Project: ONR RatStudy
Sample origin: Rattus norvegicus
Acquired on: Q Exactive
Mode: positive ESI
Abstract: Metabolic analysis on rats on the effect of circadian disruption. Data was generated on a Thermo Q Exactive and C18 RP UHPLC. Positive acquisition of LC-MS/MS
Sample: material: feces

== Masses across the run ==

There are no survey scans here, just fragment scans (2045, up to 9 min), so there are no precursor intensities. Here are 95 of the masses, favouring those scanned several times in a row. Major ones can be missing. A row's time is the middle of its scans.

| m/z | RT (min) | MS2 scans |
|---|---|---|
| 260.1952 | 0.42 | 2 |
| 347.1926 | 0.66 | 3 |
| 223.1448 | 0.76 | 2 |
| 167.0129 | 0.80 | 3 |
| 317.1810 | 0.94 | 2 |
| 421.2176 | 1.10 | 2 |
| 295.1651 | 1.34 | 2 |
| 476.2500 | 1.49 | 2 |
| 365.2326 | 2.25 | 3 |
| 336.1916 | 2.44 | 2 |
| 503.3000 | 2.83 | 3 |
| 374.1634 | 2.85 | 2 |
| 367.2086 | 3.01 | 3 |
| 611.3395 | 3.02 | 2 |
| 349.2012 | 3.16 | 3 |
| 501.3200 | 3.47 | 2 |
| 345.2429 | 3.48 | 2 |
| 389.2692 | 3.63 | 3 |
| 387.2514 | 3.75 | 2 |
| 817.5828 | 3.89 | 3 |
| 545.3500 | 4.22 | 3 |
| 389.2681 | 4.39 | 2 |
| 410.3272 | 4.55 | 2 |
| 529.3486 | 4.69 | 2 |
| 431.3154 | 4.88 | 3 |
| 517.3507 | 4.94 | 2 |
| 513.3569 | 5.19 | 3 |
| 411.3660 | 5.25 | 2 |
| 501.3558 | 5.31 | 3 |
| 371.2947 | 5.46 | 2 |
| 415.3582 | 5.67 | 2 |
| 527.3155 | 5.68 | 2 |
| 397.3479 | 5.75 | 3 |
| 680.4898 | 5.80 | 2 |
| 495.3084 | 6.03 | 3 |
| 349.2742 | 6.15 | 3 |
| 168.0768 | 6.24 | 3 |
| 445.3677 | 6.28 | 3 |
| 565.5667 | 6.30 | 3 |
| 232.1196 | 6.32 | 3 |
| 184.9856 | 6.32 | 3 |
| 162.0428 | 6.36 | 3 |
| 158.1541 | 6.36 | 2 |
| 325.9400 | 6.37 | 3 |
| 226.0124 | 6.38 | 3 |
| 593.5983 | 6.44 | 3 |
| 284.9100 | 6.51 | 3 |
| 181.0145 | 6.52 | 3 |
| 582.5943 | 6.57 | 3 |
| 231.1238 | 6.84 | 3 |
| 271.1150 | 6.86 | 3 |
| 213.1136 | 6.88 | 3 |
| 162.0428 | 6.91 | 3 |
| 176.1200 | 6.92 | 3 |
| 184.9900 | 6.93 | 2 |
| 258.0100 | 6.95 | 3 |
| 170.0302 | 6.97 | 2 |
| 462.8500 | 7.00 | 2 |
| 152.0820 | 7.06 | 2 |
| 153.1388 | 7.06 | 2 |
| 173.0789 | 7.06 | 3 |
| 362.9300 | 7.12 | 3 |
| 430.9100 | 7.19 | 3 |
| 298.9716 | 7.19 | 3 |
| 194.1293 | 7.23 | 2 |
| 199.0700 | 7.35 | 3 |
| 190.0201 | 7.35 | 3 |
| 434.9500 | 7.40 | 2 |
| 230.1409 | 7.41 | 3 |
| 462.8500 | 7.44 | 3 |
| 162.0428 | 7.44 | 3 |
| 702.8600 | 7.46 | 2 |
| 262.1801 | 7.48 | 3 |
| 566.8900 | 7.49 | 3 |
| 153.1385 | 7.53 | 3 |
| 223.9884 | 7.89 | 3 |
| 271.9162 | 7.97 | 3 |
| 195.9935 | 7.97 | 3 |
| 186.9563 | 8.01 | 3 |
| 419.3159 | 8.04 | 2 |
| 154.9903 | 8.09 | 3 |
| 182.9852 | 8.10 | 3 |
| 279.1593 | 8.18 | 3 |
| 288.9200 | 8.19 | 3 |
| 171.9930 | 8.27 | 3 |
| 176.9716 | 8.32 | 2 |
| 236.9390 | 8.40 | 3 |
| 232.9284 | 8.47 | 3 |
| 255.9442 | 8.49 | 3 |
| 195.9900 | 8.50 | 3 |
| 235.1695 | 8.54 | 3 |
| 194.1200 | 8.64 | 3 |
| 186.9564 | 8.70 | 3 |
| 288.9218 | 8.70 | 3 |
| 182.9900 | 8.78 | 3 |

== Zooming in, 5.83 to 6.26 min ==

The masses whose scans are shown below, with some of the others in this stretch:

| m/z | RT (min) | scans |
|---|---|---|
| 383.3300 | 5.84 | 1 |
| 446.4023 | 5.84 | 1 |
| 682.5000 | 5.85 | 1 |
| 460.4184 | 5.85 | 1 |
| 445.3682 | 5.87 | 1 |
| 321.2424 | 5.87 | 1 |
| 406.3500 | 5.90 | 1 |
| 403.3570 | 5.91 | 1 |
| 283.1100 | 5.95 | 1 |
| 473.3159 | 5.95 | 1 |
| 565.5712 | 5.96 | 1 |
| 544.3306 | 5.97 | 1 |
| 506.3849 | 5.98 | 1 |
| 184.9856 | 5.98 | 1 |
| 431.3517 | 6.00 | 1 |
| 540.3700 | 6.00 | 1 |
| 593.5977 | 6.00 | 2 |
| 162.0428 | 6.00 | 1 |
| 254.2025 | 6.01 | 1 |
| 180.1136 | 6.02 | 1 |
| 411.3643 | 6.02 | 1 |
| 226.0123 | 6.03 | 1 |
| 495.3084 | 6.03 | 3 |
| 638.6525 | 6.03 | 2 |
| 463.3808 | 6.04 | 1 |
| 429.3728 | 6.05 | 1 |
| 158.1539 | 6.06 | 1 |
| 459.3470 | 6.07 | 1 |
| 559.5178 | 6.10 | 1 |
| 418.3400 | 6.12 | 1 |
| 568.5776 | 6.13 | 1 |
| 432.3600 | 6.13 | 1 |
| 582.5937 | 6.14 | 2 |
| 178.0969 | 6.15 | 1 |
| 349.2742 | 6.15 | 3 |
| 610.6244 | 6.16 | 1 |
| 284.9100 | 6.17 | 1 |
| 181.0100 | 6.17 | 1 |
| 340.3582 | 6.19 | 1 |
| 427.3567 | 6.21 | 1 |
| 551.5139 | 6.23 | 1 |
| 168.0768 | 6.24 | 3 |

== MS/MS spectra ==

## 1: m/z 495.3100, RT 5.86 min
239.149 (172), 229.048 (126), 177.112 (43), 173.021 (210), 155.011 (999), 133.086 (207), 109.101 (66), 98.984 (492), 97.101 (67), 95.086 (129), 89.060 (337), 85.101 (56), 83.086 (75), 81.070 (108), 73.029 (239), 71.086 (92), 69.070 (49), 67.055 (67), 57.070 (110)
Ion C24H48O8P+, likely [M+H]+ of C24H47O8P; structure open. Confidence 0.94. Class: Glycerophospholipids.
Annotated peaks:
57.070: C4H9+
67.055: C5H7+
69.070: C5H9+
71.086: C5H11+
73.029: C3H5O2+
81.070: C6H9+
83.086: C6H11+
85.101: C6H13+
89.060: C4H9O2+
95.086: C7H11+
97.101: C7H13+
98.984: H4O4P+
109.101: C8H13+
133.086: C6H13O3+
155.011: C3H8O5P+
173.021: C3H10O6P+
177.112: C8H17O4+
229.048: C6H14O7P+

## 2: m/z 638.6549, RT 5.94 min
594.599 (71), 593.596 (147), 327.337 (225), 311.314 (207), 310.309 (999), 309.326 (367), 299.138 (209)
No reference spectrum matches. Tentative formulas, best first: C40H84N3O2+ 0.17. Neutral losses: C2H7N to 593.596.

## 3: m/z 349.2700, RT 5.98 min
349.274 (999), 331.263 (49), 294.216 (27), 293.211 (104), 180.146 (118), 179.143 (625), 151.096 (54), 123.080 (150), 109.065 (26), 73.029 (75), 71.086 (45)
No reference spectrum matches. Formula: undetermined. By mass alone: 73.029 C3H5O2+, 71.086 C5H11+.

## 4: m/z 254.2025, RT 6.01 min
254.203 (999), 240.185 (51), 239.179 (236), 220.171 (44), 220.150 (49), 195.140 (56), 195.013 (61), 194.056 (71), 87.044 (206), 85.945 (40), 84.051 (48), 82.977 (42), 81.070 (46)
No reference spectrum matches. Formula: undetermined.

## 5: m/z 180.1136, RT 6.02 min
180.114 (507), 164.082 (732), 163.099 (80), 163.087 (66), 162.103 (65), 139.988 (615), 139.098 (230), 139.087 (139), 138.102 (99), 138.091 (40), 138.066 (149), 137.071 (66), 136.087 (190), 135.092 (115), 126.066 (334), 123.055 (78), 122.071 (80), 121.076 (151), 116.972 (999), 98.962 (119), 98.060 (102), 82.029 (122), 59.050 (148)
Best ion formula, uncertain: C9H14N3O+. Confidence 0.81.
Annotated peaks:
59.050: C3H7O+
82.029: C4H4NO+ (C5H10N2 lost)
98.060: C5H8NO+ (C4H6N2 lost)
121.076: C7H9N2+ (C2H5NO lost)
122.071: C6H8N3+ (C3H6O lost)
123.055: C6H7N2O+ (C3H7N lost)
126.066: C5H8N3O+ (C4H6 lost)
135.092: C8H11N2+ (CH3NO lost)
136.087: C7H10N3+ (C2H4O lost)
137.071: C7H9N2O+ (C2H5N lost)
138.066: C6H8N3O+ (C3H6 lost)
138.091: C8H12NO+ (CH2N2 lost)
138.102: C7H12N3+ (C2H2O lost)
139.087: C7H11N2O+ (C2H3N lost)
162.103: C9H12N3+ (H2O lost)
163.087: C9H11N2O+ (NH3 lost)
164.082: C8H10N3O+ (CH4 lost)
180.114: C9H14N3O+ precursor

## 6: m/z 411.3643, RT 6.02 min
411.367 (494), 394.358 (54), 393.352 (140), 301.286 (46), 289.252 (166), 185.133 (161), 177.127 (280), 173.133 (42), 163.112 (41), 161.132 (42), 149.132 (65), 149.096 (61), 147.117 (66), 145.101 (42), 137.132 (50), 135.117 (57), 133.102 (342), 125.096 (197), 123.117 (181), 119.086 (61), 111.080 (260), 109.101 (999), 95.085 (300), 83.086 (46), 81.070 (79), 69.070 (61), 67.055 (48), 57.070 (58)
Best ion formula, uncertain: C29H47O+. Confidence 0.89.
Annotated peaks:
57.070: C4H9+
67.055: C5H7+
69.070: C5H9+
81.070: C6H9+
83.086: C6H11+
95.085: C7H11+
109.101: C8H13+
111.080: C7H11O+
119.086: C9H11+
123.117: C9H15+
125.096: C8H13O+
133.102: C10H13+
135.117: C10H15+
137.132: C10H17+
145.101: C11H13+
147.117: C11H15+
149.096: C10H13O+
149.132: C11H17+
161.132: C12H17+
163.112: C11H15O+
173.133: C13H17+
177.127: C12H17O+
185.133: C14H17+
289.252: C20H33O+
393.352: C29H45+ (H2O lost)
411.367: C29H47O+ precursor

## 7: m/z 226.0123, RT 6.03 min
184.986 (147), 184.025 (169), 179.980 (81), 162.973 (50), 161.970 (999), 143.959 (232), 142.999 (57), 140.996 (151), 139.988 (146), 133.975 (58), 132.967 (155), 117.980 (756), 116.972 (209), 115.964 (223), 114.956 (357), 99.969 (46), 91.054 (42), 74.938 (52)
Likely inorganic or metal-containing ion. Confidence 0.80.

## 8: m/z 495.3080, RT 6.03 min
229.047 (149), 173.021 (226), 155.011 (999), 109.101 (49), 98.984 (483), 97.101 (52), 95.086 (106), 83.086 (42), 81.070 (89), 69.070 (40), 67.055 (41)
Ion C24H48O8P+, likely [M+H]+ of C24H47O8P; structure open. Confidence 0.99.
Annotated peaks:
67.055: C5H7+
69.070: C5H9+
81.070: C6H9+
83.086: C6H11+
95.086: C7H11+
97.101: C7H13+
98.984: H4O4P+
109.101: C8H13+
155.011: C3H8O5P+
173.021: C3H10O6P+
229.047: C6H14O7P+

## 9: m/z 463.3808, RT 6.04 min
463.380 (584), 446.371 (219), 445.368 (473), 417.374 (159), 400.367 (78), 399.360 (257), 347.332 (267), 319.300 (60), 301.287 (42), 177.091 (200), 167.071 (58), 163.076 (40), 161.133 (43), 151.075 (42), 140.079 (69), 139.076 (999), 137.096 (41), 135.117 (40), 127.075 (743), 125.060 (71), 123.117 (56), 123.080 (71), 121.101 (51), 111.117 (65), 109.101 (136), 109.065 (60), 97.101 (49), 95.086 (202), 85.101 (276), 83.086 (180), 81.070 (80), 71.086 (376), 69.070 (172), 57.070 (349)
Composition C29H51O4+; not identified further. Confidence 0.98.
Annotated peaks:
57.070: C4H9+
69.070: C5H9+
71.086: C5H11+
81.070: C6H9+
83.086: C6H11+
85.101: C6H13+
95.086: C7H11+
97.101: C7H13+
109.065: C7H9O+
109.101: C8H13+
111.117: C8H15+
121.101: C9H13+
123.080: C8H11O+
123.117: C9H15+
125.060: C7H9O2+
127.075: C7H11O2+
135.117: C10H15+
137.096: C9H13O+
139.076: C8H11O2+
151.075: C9H11O2+
161.133: C12H17+
163.076: C10H11O2+
167.071: C9H11O3+
177.091: C11H13O2+
319.300: C22H39O+
347.332: C24H43O+
417.374: C28H49O2+ (CH2O2 lost)
445.368: C29H49O3+ (H2O lost)
463.380: C29H51O4+ precursor
Chance of each structure for C29H50O4 [M+H]+:
CC1=C(C)C(=O)C2(CCC(C)(O)CCCC(C)CCCC(C)CCCC(C)C)OC2(C)C1=O: 13%
Alpha-Tocospiro A, CC(=O)C1(O)C(C)=C(C)C(=O)C12CCC(C)(CCCC(C)CCCC(C)CCCC(C)C)O2: 13%
CC1=C(CCC(C)(O)CCCC(C)CCCC(C)CCCC(C)C)C(=O)C2(C)OC2(C)C1=O: 10%
CC1=C2CCC(C)(CCCC(C)CCCC(C)CCCC(C)C)OC23OC3(C)C(C)(O)C1=O: 8%
CC1=C(C)C(=O)C2(C)OC(C)(CCCC(C)CCCC(C)CCCC(C)C)CCC2(O)C1=O: 7%
none of these: 49%

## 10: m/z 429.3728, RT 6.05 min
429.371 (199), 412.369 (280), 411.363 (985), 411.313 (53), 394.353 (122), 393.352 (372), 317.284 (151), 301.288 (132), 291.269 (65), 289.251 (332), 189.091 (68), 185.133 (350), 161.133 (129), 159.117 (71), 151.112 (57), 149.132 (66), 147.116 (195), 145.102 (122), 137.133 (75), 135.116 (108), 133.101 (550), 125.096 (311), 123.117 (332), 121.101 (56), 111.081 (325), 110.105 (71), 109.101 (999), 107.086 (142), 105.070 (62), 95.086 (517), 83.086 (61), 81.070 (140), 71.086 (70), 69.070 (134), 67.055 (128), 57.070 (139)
Ion C29H49O2+, likely [M+H]+ of C29H48O2; structure open. Confidence 0.91. Class: Steroids and steroid derivatives.
Annotated peaks:
57.070: C4H9+
67.055: C5H7+
69.070: C5H9+
71.086: C5H11+
81.070: C6H9+
83.086: C6H11+
95.086: C7H11+
105.070: C8H9+
107.086: C8H11+
109.101: C8H13+
111.081: C7H11O+
121.101: C9H13+
123.117: C9H15+
125.096: C8H13O+
133.101: C10H13+
135.116: C10H15+
137.133: C10H17+
145.102: C11H13+
147.116: C11H15+
149.132: C11H17+
151.112: C10H15O+
159.117: C12H15+
161.133: C12H17+
185.133: C14H17+
189.091: C12H13O2+
291.269: C20H35O+
301.288: C22H37+
317.284: C22H37O+
393.352: C29H45+ (2 H2O lost)
411.363: C29H47O+ (H2O lost)
429.371: C29H49O2+ precursor

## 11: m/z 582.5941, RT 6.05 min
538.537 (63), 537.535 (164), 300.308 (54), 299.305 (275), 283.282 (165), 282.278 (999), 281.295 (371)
Likely N-[2-(hexadecanoylamino)ethyl]octadecanamide, CCCCCCCCCCCCCCCCCC(=O)NCCNC(=O)CCCCCCCCCCCCCCC or a close isomer (C36H72N2O2, [M+NH4]+). Confidence 0.72.
Annotated peaks:
281.295: C18H37N2+
282.278: C18H36NO+
299.305: C18H39N2O+
537.535: C34H69N2O2+ (C2H7N lost)

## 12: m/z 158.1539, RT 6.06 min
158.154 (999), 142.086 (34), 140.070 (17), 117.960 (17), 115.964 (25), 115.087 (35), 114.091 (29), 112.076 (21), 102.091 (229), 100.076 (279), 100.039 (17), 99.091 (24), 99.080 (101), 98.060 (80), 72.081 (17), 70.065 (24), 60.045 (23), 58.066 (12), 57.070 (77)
Ion C9H20NO+, likely [M+H]+ of C9H19NO; structure open. Confidence 0.91.
Annotated peaks:
57.070: C4H9+
58.066: C3H8N+
60.045: C2H6NO+ (C7H14 lost)
70.065: C4H8N+ (C5H12O lost)
72.081: C4H10N+ (C5H10O lost)
99.080: C6H11O+ (C3H9N lost)
100.076: C5H10NO+ (C4H10 lost)
102.091: C5H12NO+ (C4H8 lost)
114.091: C6H12NO+ (C3H8 lost)
158.154: C9H20NO+ precursor
Chance of each structure for C9H19NO [M+H]+:
N,N-dibutylformamide, CCCCN(C=O)CCCC: 8%
N-heptylacetamide, CCCCCCCNC(C)=O: 5%
3-methyl-N-propylpentanamide, CCCNC(=O)CC(C)CC: 5%
none of these: 82%

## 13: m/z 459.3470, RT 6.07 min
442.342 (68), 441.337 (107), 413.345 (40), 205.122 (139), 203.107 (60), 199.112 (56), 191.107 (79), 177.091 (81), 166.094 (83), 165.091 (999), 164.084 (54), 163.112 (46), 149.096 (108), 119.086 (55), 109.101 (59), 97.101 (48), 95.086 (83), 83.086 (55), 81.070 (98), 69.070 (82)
Composition C29H47O4+; not identified further. Confidence 1.00. Class: Prenol lipids.
Annotated peaks:
69.070: C5H9+
81.070: C6H9+
83.086: C6H11+
95.086: C7H11+
97.101: C7H13+
109.101: C8H13+
119.086: C9H11+
149.096: C10H13O+
163.112: C11H15O+
165.091: C10H13O2+
177.091: C11H13O2+
191.107: C12H15O2+
199.112: C14H15O+
203.107: C13H15O2+
205.122: C13H17O2+
441.337: C29H45O3+ (H2O lost)

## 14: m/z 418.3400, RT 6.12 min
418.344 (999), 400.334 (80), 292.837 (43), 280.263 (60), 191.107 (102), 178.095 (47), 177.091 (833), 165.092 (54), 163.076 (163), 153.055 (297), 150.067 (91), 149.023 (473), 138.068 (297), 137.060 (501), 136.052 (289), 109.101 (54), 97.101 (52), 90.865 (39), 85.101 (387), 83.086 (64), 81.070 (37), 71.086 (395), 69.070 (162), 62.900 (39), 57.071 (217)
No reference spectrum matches. Formula: undetermined. By mass alone: 109.101 C8H13+, 97.101 C7H13+, 85.101 C6H13+, 83.086 C6H11+, 71.086 C5H11+, 69.070 C5H9+, 57.071 C4H9+.

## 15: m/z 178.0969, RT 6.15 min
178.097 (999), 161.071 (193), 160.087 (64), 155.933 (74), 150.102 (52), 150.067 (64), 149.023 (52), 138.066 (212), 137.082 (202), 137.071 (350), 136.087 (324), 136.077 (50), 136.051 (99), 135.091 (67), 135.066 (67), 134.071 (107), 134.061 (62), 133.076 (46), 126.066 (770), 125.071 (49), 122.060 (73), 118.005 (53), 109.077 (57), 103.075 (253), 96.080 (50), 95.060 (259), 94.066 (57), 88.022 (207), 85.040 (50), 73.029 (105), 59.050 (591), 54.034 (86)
Composition C9H12N3O+; not identified further. Confidence 0.97.
Annotated peaks:
54.034: C3H4N+
59.050: C3H7O+
85.040: C3H5N2O+ (C6H7N lost)
94.066: C6H8N+ (C3H4N2O lost)
95.060: C5H7N2+ (C4H5NO lost)
96.080: C6H10N+ (C3H2N2O lost)
109.077: C6H9N2+ (C3H3NO lost)
122.060: C7H8NO+ (C2H4N2 lost)
125.071: C6H9N2O+ (C3H3N lost)
126.066: C5H8N3O+ (C4H4 lost)
133.076: C8H9N2+ (CH3NO lost)
134.061: C8H8NO+ (CH4N2 lost)
134.071: C7H8N3+ (C2H4O lost)
135.091: C8H11N2+ (HNCO lost)
136.051: C6H6N3O+ (C3H6 lost)
136.087: C7H10N3+ (C2H2O lost)
137.071: C7H9N2O+ (C2H3N lost)
138.066: C6H8N3O+ (C3H4 lost)
150.067: C7H8N3O+ (C2H4 lost)
150.102: C8H12N3+ (CO lost)
160.087: C9H10N3+ (H2O lost)
161.071: C9H9N2O+ (NH3 lost)
178.097: C9H12N3O+ precursor

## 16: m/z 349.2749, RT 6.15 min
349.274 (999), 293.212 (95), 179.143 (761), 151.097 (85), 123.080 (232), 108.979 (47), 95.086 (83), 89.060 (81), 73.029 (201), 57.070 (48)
Ion C22H37O3+, likely [M+H]+ of C22H36O3; structure open. Confidence 0.83.
Annotated peaks:
57.070: C4H9+
73.029: C3H5O2+
95.086: C7H11+
123.080: C8H11O+
179.143: C12H19O+
293.212: C18H29O3+ (C4H8 lost)
349.274: C22H37O3+ precursor
Chance of each structure for C22H36O3 [M+H]+:
12,15-Epoxy-13,14-dimethyleicosa-10,12,14-trienoic acid, CCCCCc1oc(C=CCCCCCCCCC(=O)O)c(C)c1C: 39%
none of these: 61%

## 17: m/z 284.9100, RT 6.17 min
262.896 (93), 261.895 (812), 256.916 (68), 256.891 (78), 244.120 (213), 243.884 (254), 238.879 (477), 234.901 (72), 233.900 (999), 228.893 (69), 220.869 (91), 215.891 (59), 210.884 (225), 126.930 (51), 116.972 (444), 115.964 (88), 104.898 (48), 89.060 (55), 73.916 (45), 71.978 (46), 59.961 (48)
Likely inorganic or metal-containing ion. Confidence 0.80.

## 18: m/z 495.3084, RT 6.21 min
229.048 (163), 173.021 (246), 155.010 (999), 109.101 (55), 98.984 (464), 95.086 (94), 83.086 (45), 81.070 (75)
Ion C24H48O8P+, likely [M+H]+ of C24H47O8P; structure open. Confidence 0.99. Class: Glycerophospholipids.
Annotated peaks:
81.070: C6H9+
83.086: C6H11+
95.086: C7H11+
98.984: H4O4P+
109.101: C8H13+
155.010: C3H8O5P+
173.021: C3H10O6P+
229.048: C6H14O7P+

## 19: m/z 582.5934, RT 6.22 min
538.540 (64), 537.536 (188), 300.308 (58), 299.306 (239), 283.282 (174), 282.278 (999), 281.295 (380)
Likely N-[2-(hexadecanoylamino)ethyl]octadecanamide, CCCCCCCCCCCCCCCCCC(=O)NCCNC(=O)CCCCCCCCCCCCCCC or a close isomer (C36H72N2O2, [M+NH4]+). Confidence 0.72.
Annotated peaks:
281.295: C18H37N2+
282.278: C18H36NO+
299.306: C18H39N2O+
537.536: C34H69N2O2+ (C2H7N lost)

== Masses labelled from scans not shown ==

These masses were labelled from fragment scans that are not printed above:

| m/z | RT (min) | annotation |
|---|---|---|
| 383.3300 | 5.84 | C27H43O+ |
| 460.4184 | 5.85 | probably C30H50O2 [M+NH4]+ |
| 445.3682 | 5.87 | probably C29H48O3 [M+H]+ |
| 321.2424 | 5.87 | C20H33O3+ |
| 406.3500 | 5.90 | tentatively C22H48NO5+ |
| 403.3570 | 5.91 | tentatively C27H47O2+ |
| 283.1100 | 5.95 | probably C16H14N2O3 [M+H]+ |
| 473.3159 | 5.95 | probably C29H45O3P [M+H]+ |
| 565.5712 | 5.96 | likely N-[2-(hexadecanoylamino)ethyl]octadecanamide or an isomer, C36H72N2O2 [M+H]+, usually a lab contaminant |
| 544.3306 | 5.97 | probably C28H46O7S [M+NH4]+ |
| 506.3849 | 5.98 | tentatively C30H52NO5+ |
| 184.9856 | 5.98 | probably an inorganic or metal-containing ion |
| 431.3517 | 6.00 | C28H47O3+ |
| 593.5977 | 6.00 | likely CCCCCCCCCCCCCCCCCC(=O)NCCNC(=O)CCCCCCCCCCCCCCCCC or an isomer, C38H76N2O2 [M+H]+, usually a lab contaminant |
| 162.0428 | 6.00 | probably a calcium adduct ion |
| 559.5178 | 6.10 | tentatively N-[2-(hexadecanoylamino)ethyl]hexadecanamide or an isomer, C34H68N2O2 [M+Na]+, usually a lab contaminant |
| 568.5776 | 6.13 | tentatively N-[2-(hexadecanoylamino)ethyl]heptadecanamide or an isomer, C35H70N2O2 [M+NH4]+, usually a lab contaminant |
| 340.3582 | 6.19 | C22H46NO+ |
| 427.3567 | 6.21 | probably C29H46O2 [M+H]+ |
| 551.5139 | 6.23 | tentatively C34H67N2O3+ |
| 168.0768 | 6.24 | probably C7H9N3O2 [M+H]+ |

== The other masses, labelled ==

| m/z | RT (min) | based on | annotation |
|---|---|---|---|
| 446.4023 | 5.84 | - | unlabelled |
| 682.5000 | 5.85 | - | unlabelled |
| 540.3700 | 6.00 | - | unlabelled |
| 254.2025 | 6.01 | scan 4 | unlabelled |
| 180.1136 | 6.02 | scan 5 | tentatively C9H14N3O+ |
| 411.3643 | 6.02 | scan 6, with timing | probably [M+H-H2O]+ of the molecule that gives 429.3728 (C29H48O2) |
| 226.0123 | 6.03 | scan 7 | probably an inorganic or metal-containing ion |
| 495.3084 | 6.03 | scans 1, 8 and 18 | probably C24H47O8P [M+H]+ |
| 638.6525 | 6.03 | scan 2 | unlabelled |
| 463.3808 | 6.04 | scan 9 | C29H51O4+ |
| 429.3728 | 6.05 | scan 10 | probably C29H48O2 [M+H]+ |
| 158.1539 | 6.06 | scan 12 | probably C9H19NO [M+H]+ |
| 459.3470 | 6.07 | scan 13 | C29H47O4+ |
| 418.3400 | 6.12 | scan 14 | unlabelled |
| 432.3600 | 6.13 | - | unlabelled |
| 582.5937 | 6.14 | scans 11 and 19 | likely N-[2-(hexadecanoylamino)ethyl]octadecanamide or an isomer, C36H72N2O2 [M+NH4]+, usually a lab contaminant |
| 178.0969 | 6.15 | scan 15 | C9H12N3O+ |
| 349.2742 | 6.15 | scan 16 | probably C22H36O3 [M+H]+ |
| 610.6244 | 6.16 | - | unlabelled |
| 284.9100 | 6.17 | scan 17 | probably an inorganic or metal-containing ion |
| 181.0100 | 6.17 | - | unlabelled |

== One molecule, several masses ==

- At 6.05 min, 2 masses probably come from one molecule, C29H48O2: 429.3728 [M+H]+ and 411.3643 [M+H-H2O]+.